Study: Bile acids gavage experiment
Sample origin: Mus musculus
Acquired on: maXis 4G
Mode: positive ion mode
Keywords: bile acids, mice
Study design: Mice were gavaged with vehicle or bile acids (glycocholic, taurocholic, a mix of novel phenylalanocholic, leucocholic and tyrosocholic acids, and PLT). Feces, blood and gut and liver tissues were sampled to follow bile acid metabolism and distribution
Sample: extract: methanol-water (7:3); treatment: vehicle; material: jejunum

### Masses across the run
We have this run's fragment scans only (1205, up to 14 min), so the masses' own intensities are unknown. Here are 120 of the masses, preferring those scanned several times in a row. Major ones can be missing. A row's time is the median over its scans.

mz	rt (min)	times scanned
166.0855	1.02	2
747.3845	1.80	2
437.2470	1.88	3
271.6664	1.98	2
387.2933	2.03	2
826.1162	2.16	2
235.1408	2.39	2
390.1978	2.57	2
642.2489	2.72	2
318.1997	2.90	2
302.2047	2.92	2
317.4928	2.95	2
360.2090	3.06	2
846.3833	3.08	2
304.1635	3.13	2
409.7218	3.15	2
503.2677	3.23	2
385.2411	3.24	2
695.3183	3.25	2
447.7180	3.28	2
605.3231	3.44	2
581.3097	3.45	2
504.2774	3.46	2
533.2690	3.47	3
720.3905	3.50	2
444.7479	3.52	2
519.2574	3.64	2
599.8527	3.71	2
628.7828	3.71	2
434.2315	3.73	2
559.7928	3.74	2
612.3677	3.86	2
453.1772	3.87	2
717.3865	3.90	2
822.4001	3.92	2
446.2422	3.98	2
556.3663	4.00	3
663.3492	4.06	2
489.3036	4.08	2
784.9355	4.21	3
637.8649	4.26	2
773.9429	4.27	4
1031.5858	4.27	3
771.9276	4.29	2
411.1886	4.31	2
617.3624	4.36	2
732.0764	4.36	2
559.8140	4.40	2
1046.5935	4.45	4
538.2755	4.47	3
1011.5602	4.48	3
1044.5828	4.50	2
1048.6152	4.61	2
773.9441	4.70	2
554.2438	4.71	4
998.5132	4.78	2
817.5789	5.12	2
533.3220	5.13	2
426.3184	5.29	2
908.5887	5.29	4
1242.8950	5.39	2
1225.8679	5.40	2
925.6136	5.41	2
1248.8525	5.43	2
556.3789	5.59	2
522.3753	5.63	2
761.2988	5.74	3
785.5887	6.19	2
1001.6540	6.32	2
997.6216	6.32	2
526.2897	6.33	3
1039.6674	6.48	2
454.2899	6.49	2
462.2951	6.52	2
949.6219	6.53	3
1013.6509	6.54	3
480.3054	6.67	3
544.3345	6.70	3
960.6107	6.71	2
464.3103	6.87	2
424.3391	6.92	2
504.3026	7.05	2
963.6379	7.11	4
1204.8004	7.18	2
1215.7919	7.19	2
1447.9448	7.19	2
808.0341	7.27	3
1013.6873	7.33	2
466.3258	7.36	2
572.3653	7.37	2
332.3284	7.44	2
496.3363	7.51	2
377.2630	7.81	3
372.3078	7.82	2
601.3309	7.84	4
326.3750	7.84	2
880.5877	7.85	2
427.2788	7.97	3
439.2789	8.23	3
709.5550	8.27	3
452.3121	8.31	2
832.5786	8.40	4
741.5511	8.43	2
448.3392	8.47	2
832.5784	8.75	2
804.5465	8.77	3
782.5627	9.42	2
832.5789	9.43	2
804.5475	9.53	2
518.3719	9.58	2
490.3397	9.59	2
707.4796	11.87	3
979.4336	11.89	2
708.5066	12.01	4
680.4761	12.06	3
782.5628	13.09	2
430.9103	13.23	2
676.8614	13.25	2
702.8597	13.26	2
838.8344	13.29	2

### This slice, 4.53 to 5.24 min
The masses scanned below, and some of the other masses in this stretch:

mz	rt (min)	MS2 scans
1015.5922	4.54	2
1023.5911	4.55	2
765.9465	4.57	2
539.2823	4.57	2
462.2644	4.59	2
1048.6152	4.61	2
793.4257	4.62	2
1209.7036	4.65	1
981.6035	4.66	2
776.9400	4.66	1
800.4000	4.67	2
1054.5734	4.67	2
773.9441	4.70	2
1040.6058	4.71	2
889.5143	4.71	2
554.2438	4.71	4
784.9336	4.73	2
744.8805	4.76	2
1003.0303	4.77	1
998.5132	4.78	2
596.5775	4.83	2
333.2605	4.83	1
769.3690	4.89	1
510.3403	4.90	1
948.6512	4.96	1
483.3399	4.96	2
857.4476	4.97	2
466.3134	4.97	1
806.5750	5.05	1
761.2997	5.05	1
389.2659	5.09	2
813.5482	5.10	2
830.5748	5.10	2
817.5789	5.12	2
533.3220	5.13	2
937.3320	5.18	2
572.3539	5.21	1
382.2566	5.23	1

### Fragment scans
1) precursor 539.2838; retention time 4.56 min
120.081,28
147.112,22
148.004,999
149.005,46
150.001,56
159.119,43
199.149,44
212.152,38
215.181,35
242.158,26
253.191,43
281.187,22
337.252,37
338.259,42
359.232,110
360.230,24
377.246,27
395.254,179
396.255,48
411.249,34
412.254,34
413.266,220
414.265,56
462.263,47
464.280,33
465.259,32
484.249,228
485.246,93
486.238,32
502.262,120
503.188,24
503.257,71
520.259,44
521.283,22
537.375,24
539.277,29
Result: Likely Taurocholic acid, CC(CCC(=O)NCCS(=O)(=O)O)C1CCC2C3C(O)CC4CC(O)CCC4(C)C3CC(O)C12C or a close isomer (C26H45NO7S, [M+Na]+). The selected precursor is its M+1 isotope peak.

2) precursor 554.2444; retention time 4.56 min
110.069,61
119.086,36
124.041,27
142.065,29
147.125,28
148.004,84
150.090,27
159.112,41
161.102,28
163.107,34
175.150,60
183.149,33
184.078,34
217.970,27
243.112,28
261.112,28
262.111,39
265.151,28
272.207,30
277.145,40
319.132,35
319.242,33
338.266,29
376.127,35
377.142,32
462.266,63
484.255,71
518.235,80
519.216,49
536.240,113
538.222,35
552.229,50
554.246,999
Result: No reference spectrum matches. No confident formula. Low-mass fragments fit 163.107 C6H15N2O3+, 142.065 C10H8N+, 119.086 C9H11+.

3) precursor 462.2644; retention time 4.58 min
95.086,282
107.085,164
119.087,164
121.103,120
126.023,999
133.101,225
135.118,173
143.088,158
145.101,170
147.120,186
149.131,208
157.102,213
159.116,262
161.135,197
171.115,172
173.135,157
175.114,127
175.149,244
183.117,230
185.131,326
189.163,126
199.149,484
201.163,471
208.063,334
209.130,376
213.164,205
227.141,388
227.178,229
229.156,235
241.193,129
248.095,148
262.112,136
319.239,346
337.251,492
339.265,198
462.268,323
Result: Ion formula probably C26H40NO4S+.
Peak formulas, by exact mass: 95.086 C7H11+; 107.085 C8H11+; 133.101 C10H13+; 135.118 C10H15+; 145.101 C11H13+; 147.120 C8H19S+; 149.131 C11H17+; 157.102 C12H13+; 161.135 C9H21S+; 173.135 C10H21S+; 175.149 C13H19+; 183.117 C14H15+; 189.163 C14H21+; 199.149 C15H19+; 201.163 C15H21+; 208.063 C7H14NO4S+; 213.164 C16H21+; 227.178 C17H23+; 248.095 C10H18NO4S+; 337.251 C24H33O+ (C2H7NO3S lost); 462.268 C26H40NO4S+ precursor

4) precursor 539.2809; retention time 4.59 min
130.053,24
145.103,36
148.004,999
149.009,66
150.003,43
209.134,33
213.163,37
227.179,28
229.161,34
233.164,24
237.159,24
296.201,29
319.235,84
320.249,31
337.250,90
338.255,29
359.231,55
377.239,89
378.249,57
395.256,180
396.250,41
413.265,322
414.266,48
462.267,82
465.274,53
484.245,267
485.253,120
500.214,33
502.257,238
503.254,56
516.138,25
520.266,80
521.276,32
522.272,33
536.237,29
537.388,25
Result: Tentatively Taurocholic acid, CC(CCC(=O)NCCS(=O)(=O)O)C1CCC2C3C(O)CC4CC(O)CCC4(C)C3CC(O)C12C or a related isomer (C26H45NO7S, [M+Na]+). The selected precursor is its M+1 isotope peak.

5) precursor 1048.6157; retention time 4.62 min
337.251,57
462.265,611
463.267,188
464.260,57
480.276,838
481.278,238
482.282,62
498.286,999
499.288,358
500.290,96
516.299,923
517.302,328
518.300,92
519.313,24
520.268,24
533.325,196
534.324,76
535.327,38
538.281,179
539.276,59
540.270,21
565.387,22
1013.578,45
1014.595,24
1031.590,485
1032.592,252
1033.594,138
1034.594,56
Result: Ion formula probably C52H94N3O14S2+. Another ion of the same compound would help confirm this.
Peak formulas, by exact mass: 1013.578 C52H89N2O13S2+ (H2O + NH3 lost); 1031.590 C52H91N2O14S2+ (NH3 lost); 1032.592 C52H92N2O14S2+•

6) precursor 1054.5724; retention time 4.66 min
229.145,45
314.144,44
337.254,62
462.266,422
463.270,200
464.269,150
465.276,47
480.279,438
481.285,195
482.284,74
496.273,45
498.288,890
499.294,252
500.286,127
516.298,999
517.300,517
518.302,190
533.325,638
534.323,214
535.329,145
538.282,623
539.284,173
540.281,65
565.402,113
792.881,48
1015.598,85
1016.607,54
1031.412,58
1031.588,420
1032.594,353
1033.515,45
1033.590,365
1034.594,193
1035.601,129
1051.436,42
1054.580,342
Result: Ion formula probably C52H90N2NaO14S2+. The selected precursor is its M+1 isotope peak.

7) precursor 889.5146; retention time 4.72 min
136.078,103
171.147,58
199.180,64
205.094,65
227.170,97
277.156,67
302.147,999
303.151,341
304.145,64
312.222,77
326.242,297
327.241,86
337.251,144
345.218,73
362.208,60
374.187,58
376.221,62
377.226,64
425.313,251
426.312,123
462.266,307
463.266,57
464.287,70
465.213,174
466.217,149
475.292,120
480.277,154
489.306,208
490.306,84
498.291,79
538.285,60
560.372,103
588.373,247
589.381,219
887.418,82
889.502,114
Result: Tentatively CC(C)CC(N)C(=O)NC(CC(C)C)C(=O)NC(C(=O)NC(C(=O)NC(Cc1ccc(O)cc1)C(=O)N1CCCC1C(=O)NC(Cc1c[nH]c2ccccc12)C(=O)O)C(C)C)C(C)C or a related isomer (C47H68N8O9, [M+H]+).
Peak formulas, by exact mass: 199.180 C11H23N2O+; 277.156 C15H21N2O3+; 302.147 C11H20N5O5+; 345.218 C20H29N2O3+; 426.312 C26H40N3O2+; 490.306 C30H40N3O3+; 538.285 C25H40N5O8+

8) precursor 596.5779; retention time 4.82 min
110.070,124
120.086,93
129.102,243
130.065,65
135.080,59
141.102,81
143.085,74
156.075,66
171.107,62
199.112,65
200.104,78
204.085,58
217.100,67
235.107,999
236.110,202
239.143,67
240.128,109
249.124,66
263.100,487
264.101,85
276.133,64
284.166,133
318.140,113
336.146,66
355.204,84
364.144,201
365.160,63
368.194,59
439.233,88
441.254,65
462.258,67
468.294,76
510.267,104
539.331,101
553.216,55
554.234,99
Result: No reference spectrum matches. No confident formula. Low-mass fragments fit 143.085 C11H11+, 141.102 C7H13N2O+, 130.065 C9H8N+.

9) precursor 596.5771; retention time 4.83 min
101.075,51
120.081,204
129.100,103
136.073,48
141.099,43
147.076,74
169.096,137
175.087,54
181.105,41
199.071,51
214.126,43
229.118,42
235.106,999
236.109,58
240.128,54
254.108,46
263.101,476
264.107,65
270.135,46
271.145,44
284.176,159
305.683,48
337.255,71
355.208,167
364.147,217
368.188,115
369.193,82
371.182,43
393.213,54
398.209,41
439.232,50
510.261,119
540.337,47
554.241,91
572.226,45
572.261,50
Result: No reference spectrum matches. No confident formula. Low-mass fragments fit 147.076 C5H11N2O3+, 120.081 C8H10N+. Possible markers: 120.081 (phenylalanine immonium).

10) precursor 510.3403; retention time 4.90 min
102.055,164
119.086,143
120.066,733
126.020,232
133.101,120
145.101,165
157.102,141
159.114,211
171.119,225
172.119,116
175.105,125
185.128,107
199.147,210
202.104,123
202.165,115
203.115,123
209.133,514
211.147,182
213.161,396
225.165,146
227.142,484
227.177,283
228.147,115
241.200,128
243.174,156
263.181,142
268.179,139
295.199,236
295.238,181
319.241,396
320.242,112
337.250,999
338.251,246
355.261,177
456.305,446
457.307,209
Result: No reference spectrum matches. No confident formula. Low-mass fragments fit 172.119 C6H14N5O+, 145.101 C11H13+, 133.101 C10H13+, 120.066 C4H10NO3+, 119.086 C9H11+, 102.055 C4H8NO2+.

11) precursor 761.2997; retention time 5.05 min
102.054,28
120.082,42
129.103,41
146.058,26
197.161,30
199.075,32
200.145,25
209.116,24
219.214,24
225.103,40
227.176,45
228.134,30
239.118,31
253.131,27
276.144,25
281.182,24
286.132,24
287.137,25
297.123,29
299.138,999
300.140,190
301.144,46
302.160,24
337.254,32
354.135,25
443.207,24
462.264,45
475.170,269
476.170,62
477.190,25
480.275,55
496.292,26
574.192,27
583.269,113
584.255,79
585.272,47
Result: Tentatively Bilirubin glucuronide, C=CC1=C(C)C(=Cc2[nH]c(Cc3[nH]c(C=C4NC(=O)C(C)=C4C=C)c(C)c3CCC(=O)O)c(CCC(=O)OC3OC(C(=O)O)C(O)C(O)C3O)c2C)NC1=O or a related isomer (C39H44N4O12, [M+H]+). Class: Tetrapyrroles and derivatives.
Possible structures for C39H44N4O12 [M+H]+ (probability): 0.22 Bilirubin glucuronide, C=CC1=C(C)C(=Cc2[nH]c(Cc3[nH]c(C=C4NC(=O)C(C)=C4C=C)c(C)c3CCC(=O)O)c(CCC(=O)OC3OC(C(=O)O)C(O)C(O)C3O)c2C)NC1=O; 0.21 mono(glucosyluronic acid)bilirubin, C=CC1=C(C)C(=Cc2[nH]c(Cc3[nH]c(C=C4NC(=O)C(C)=C4C=C)c(C)c3CCC(=O)OC3OC(C(=O)O)C(O)C(O)C3O)c(CCC(=O)O)c2C)NC1=O; 0.03 C=CC1=C(C)C(=Cc2[nH]c(Cc3[nH]c(C=C4NC(=O)C(C)=C4C=C)c(C)c3CCC(=O)O)c(CCC(=O)OC3C(O)C(O)OC(C(=O)O)C3O)c2C)NC1=O; 0.03 C=CC1=C(C)C(=Cc2[nH]c(Cc3[nH]c(C=C4NC(=O)C(C)=C4C=C)c(C)c3CCC(=O)O)c(CCC(=O)OC3C(O)OC(C(=O)O)C(O)C3O)c2C)NC1=O; 0.51 other
Peak formulas, by exact mass: 129.103 C6H13N2O+; 227.176 C12H23N2O2+; 299.138 C17H19N2O3+; 475.170 C23H27N2O9+; 476.170 C27H26NO7+; 480.275 C29H38NO5+; 584.255 C37H34N3O4+; 585.272 C33H37N4O6+ (C6H8O6 lost)

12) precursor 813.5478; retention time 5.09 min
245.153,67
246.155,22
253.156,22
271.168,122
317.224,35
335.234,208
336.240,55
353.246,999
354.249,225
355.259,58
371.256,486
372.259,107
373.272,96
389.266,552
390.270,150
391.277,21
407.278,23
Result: Composition C48H77O10+; not identified further. A better scan would help confirm this.
Peak formulas, by exact mass: 245.153 C16H21O2+; 271.168 C18H23O2+; 353.246 C24H33O2+; 371.256 C24H35O3+; 373.272 C24H37O3+

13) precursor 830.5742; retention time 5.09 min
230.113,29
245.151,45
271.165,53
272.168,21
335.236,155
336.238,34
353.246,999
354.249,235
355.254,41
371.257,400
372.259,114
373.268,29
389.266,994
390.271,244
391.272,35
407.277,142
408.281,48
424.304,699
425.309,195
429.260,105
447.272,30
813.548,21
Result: Composition C48H80NO10+; not identified further. Another ion of the same compound would help confirm this.
Peak formulas, by exact mass: 335.236 C24H31O+; 353.246 C24H33O2+; 371.257 C24H35O3+; 389.266 C24H37O4+; 407.277 C24H39O5+; 424.304 C24H42NO5+; 429.260 C33H33+

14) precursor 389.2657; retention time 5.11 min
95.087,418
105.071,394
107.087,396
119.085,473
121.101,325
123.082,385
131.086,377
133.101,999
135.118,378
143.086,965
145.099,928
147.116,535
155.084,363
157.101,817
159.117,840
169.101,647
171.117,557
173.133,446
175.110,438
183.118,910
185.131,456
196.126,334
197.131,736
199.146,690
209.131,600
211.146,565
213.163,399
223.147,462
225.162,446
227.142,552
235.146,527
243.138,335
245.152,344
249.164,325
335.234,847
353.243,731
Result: Composition C24H37O4+; not identified further. May be an in-source fragment.
Peak formulas, by exact mass: 105.071 C8H9+; 119.085 C9H11+; 121.101 C9H13+; 131.086 C10H11+; 133.101 C10H13+; 143.086 C11H11+; 147.116 C11H15+; 155.084 C12H11+; 157.101 C12H13+; 159.117 C12H15+; 169.101 C13H13+; 171.117 C13H15+; 173.133 C13H17+; 197.131 C15H17+ (C9H20O4 lost); 209.131 C16H17+; 213.163 C16H21+ (C8H16O4 lost); 227.142 C16H19O+ (C8H18O3 lost); 243.138 C16H19O2+ (C8H18O2 lost)

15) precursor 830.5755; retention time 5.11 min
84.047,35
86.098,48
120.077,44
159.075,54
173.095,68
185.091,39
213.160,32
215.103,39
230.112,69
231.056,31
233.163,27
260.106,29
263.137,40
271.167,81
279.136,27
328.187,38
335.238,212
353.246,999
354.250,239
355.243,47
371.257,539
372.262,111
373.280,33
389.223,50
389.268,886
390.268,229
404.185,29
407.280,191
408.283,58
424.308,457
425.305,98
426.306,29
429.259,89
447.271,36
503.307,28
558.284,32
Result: Ion formula probably C48H80NO10+. Another ion of the same compound would help confirm this.
Peak formulas, by exact mass: 335.238 C24H31O+; 353.246 C24H33O2+; 355.243 C27H31+; 371.257 C24H35O3+; 389.268 C24H37O4+; 407.280 C24H39O5+; 424.308 C24H42NO5+; 425.305 C28H41O3+; 429.259 C33H33+

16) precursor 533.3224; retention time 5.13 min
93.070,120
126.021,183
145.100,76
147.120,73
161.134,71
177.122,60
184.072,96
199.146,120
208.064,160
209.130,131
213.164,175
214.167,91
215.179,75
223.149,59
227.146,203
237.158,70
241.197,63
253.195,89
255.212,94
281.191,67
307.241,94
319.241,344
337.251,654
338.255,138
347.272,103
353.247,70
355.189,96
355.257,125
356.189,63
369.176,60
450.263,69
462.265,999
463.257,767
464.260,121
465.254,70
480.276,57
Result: Likely formula C26H45NO7S ([M+NH4]+, ion C26H49N2O7S+).
Possible structures for C26H45NO7S [M+NH4]+ (probability): 0.07 CC(CCC(=O)NCCS(=O)(=O)O)C1CCC2C3(O)CCC4CC(O)CCC4(C)C3CC(O)C12C; 0.06 Taurocholic acid, CC(CCC(=O)NCCS(=O)(=O)O)C1CCC2C3C(O)CC4CC(O)CCC4(C)C3CC(O)C12C; 0.04 CC(CCC(=O)NCCS(=O)(=O)O)C1CCC2C3CC(O)C4CC(O)CCC4(C)C3CC(O)C12C; 0.83 other
Peak formulas, by exact mass: 93.070 C7H9+; 126.021 C2H8NO3S+; 145.100 C11H13+; 147.120 C8H19S+; 208.064 C7H14NO4S+; 213.164 C16H21+; 215.179 C16H23+; 227.146 C13H23OS+; 241.197 C15H29S+; 253.195 C19H25+; 255.212 C19H27+; 281.191 C20H25O+; 347.272 C18H39N2O2S+ (C8H10O5 lost); 355.189 C14H31N2O6S+ (C12H18O lost); 355.257 C19H35N2O4+ (C7H14O3S lost); 356.189 C18H30NO4S+ (C8H19NO3 lost); 462.265 C26H40NO4S+; 480.276 C26H42NO5S+ (2 H2O + NH3 lost)

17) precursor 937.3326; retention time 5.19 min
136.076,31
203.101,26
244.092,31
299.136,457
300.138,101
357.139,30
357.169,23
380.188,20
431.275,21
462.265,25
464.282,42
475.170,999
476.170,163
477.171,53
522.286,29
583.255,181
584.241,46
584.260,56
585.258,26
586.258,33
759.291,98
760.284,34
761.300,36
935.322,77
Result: Tentatively Bilirubin diglucuronide, C=CC1=C(C)C(=Cc2[nH]c(Cc3[nH]c(C=C4NC(=O)C(C)=C4C=C)c(C)c3CCC(=O)OC3OC(C(=O)O)C(O)C(O)C3O)c(CCC(=O)OC3OC(C(=O)O)C(O)C(O)C3O)c2C)NC1=O or a related isomer (C45H52N4O18, [M+H]+).
Possible structures for C45H52N4O18 [M+H]+ (probability): 0.30 Bilirubin diglucuronide, C=CC1=C(C)C(=Cc2[nH]c(Cc3[nH]c(C=C4NC(=O)C(C)=C4C=C)c(C)c3CCC(=O)OC3OC(C(=O)O)C(O)C(O)C3O)c(CCC(=O)OC3OC(C(=O)O)C(O)C(O)C3O)c2C)NC1=O; 0.04 C=CC1=C(C)C(OC(=O)C2OC(O)C(O)C(O)C2O)=NC1=Cc1[nH]c(Cc2[nH]c(C=C3N=C(OC(=O)C4OC(O)C(O)C(O)C4O)C(C=C)=C3C)c(C)c2CCC(=O)O)c(CCC(=O)O)c1C; 0.66 other

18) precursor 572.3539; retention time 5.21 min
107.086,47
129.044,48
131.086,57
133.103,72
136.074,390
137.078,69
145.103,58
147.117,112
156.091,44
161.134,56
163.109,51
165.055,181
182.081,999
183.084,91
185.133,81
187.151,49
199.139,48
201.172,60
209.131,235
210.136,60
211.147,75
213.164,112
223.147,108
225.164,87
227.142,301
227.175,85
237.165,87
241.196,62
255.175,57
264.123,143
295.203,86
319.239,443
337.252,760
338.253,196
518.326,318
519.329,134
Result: Tyr-CA, C33H49NO7, [M+H]+, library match (level 2). SMILES C1(O)CC2C(C(O)CC3CC(O)CCC32C)C2CCC(C(C)CCC(=O)NC(Cc3ccc(O)cc3)C(=O)O)C12C.
Peak formulas, by exact mass: 107.086 C8H11+; 147.117 C11H15+; 165.055 C9H9O3+ (piece *C(Cc1ccc(O)cc1)C(=O)O); 182.081 C9H12NO3+ (piece *NC(Cc1ccc(O)cc1)C(=O)O); 185.133 C14H17+; 213.164 C16H21+; 223.147 C17H19+; 225.164 C17H21+; 227.142 C16H19O+; 237.165 C18H21+; 255.175 C18H23O+; 264.123 C14H18NO4+ (piece *C(C)CCC(=O)NC(Cc1ccc(O)cc1)C(=O)O); 337.252 C24H33O+; 518.326 C33H44NO4+ (3 H2O lost)

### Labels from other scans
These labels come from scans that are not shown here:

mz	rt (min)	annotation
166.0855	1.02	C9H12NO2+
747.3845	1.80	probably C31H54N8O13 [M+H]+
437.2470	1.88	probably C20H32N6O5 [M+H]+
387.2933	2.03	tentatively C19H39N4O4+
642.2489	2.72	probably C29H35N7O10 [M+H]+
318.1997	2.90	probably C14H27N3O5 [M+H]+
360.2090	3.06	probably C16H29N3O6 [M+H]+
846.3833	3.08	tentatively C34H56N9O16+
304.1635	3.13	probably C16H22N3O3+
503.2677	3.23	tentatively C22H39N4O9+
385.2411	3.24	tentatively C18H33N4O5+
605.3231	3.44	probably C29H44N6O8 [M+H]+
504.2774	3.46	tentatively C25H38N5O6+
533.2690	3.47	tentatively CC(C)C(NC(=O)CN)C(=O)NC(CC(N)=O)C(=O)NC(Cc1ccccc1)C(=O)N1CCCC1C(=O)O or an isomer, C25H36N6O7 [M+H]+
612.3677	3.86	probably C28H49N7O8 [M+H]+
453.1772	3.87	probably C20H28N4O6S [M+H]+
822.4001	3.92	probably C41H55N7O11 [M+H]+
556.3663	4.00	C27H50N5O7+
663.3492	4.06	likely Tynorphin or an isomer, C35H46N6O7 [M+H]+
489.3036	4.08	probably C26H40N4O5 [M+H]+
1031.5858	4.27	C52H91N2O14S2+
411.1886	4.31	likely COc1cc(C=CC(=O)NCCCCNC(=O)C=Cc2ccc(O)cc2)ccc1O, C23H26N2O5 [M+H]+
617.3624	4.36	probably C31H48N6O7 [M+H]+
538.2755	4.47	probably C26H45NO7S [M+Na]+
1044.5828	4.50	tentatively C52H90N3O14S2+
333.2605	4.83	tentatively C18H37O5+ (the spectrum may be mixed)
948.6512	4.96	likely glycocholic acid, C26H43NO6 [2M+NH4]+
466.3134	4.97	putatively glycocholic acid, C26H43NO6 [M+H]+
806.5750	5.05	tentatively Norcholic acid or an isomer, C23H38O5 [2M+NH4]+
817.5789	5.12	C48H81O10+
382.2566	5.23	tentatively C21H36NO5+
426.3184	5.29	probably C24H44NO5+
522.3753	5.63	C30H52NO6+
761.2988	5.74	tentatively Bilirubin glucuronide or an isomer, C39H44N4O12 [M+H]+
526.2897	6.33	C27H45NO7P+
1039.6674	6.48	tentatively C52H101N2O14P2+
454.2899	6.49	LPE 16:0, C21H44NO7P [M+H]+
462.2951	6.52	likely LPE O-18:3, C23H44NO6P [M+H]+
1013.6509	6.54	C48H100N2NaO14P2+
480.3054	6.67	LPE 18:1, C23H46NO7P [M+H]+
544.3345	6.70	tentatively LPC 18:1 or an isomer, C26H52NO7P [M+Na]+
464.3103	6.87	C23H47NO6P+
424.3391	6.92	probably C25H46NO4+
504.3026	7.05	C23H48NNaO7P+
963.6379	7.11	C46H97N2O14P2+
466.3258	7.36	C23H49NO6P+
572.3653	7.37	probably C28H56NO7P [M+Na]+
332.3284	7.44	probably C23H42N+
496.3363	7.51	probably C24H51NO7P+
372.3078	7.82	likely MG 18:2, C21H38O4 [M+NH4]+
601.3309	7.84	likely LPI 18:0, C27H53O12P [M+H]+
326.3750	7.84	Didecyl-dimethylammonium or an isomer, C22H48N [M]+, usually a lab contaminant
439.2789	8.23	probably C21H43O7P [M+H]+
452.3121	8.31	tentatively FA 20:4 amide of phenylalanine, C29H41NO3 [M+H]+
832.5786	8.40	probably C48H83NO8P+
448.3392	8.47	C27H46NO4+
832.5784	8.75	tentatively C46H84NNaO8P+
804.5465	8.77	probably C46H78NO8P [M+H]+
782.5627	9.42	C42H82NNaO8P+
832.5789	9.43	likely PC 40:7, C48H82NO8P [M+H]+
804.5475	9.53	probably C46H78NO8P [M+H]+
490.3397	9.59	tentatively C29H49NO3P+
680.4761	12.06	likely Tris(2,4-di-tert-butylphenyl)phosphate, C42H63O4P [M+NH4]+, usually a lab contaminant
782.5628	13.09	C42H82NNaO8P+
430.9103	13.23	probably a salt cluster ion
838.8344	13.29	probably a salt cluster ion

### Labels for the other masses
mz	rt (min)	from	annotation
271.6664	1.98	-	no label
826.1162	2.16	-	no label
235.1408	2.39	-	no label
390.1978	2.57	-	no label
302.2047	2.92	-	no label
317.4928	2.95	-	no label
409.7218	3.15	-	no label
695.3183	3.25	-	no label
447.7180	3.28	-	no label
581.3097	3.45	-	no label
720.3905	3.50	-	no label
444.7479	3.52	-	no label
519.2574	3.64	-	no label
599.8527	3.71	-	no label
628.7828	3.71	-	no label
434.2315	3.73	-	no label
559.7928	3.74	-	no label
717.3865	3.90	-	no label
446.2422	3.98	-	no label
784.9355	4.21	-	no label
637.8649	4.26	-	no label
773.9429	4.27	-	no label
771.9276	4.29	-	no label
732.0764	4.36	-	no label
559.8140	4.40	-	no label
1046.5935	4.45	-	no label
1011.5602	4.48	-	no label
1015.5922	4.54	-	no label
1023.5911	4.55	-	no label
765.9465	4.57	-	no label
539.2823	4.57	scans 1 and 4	perhaps an isotope peak of C26H45NNaO7S+
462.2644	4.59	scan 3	tentatively C26H40NO4S+
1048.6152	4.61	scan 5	tentatively C52H94N3O14S2+
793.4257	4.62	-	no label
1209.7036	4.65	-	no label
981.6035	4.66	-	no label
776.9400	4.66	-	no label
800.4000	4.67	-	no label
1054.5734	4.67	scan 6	perhaps an isotope peak of C52H90N2NaO14S2+
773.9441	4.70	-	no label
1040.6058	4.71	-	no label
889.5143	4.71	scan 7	tentatively CC(C)CC(N)C(=O)NC(CC(C)C)C(=O)NC(C(=O)NC(C(=O)NC(Cc1ccc(O)cc1)C(=O)N1CCCC1C(=O)NC(Cc1c[nH]c2ccccc12)C(=O)O)C(C)C)C(C)C or an isomer, C47H68N8O9 [M+H]+
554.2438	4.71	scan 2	no label
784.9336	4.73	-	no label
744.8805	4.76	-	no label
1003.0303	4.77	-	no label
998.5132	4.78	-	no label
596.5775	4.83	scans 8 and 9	no label
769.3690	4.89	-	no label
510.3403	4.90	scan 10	no label
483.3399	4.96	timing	probably [M+NH4]+ of the molecule that gives 466.3134 (putatively glycocholic acid)
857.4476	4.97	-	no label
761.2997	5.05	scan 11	tentatively Bilirubin glucuronide or an isomer, C39H44N4O12 [M+H]+
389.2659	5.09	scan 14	C24H37O4+
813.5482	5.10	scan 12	probably C48H77O10+
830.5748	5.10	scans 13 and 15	probably C48H80NO10+
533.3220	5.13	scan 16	probably C26H45NO7S [M+NH4]+
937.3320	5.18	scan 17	tentatively Bilirubin diglucuronide or an isomer, C45H52N4O18 [M+H]+
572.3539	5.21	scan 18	putatively Tyr-CA, C33H49NO7 [M+H]+
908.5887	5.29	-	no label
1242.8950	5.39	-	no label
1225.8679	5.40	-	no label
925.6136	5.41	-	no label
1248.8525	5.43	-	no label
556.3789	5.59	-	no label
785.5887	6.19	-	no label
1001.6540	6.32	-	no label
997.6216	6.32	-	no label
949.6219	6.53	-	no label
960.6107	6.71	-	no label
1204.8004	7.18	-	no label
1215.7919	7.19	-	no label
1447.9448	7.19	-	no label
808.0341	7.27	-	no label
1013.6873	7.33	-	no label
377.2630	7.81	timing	probably [M+Na]+ of the molecule that gives 372.3078 (likely MG 18:2)
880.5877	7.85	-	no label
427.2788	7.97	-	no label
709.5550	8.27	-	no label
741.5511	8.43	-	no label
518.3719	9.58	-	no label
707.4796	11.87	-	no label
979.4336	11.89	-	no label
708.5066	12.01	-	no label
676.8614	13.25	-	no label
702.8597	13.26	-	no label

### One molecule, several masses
- At 4.97 min, 2 masses probably come from one molecule, putatively glycocholic acid (C26H43NO6): 466.3134 [M+H]+ and 483.3399 [M+NH4]+.
- At 7.82 min, 2 masses probably come from one molecule, likely MG 18:2 (C21H38O4): 372.3078 [M+NH4]+ and 377.2630 [M+Na]+.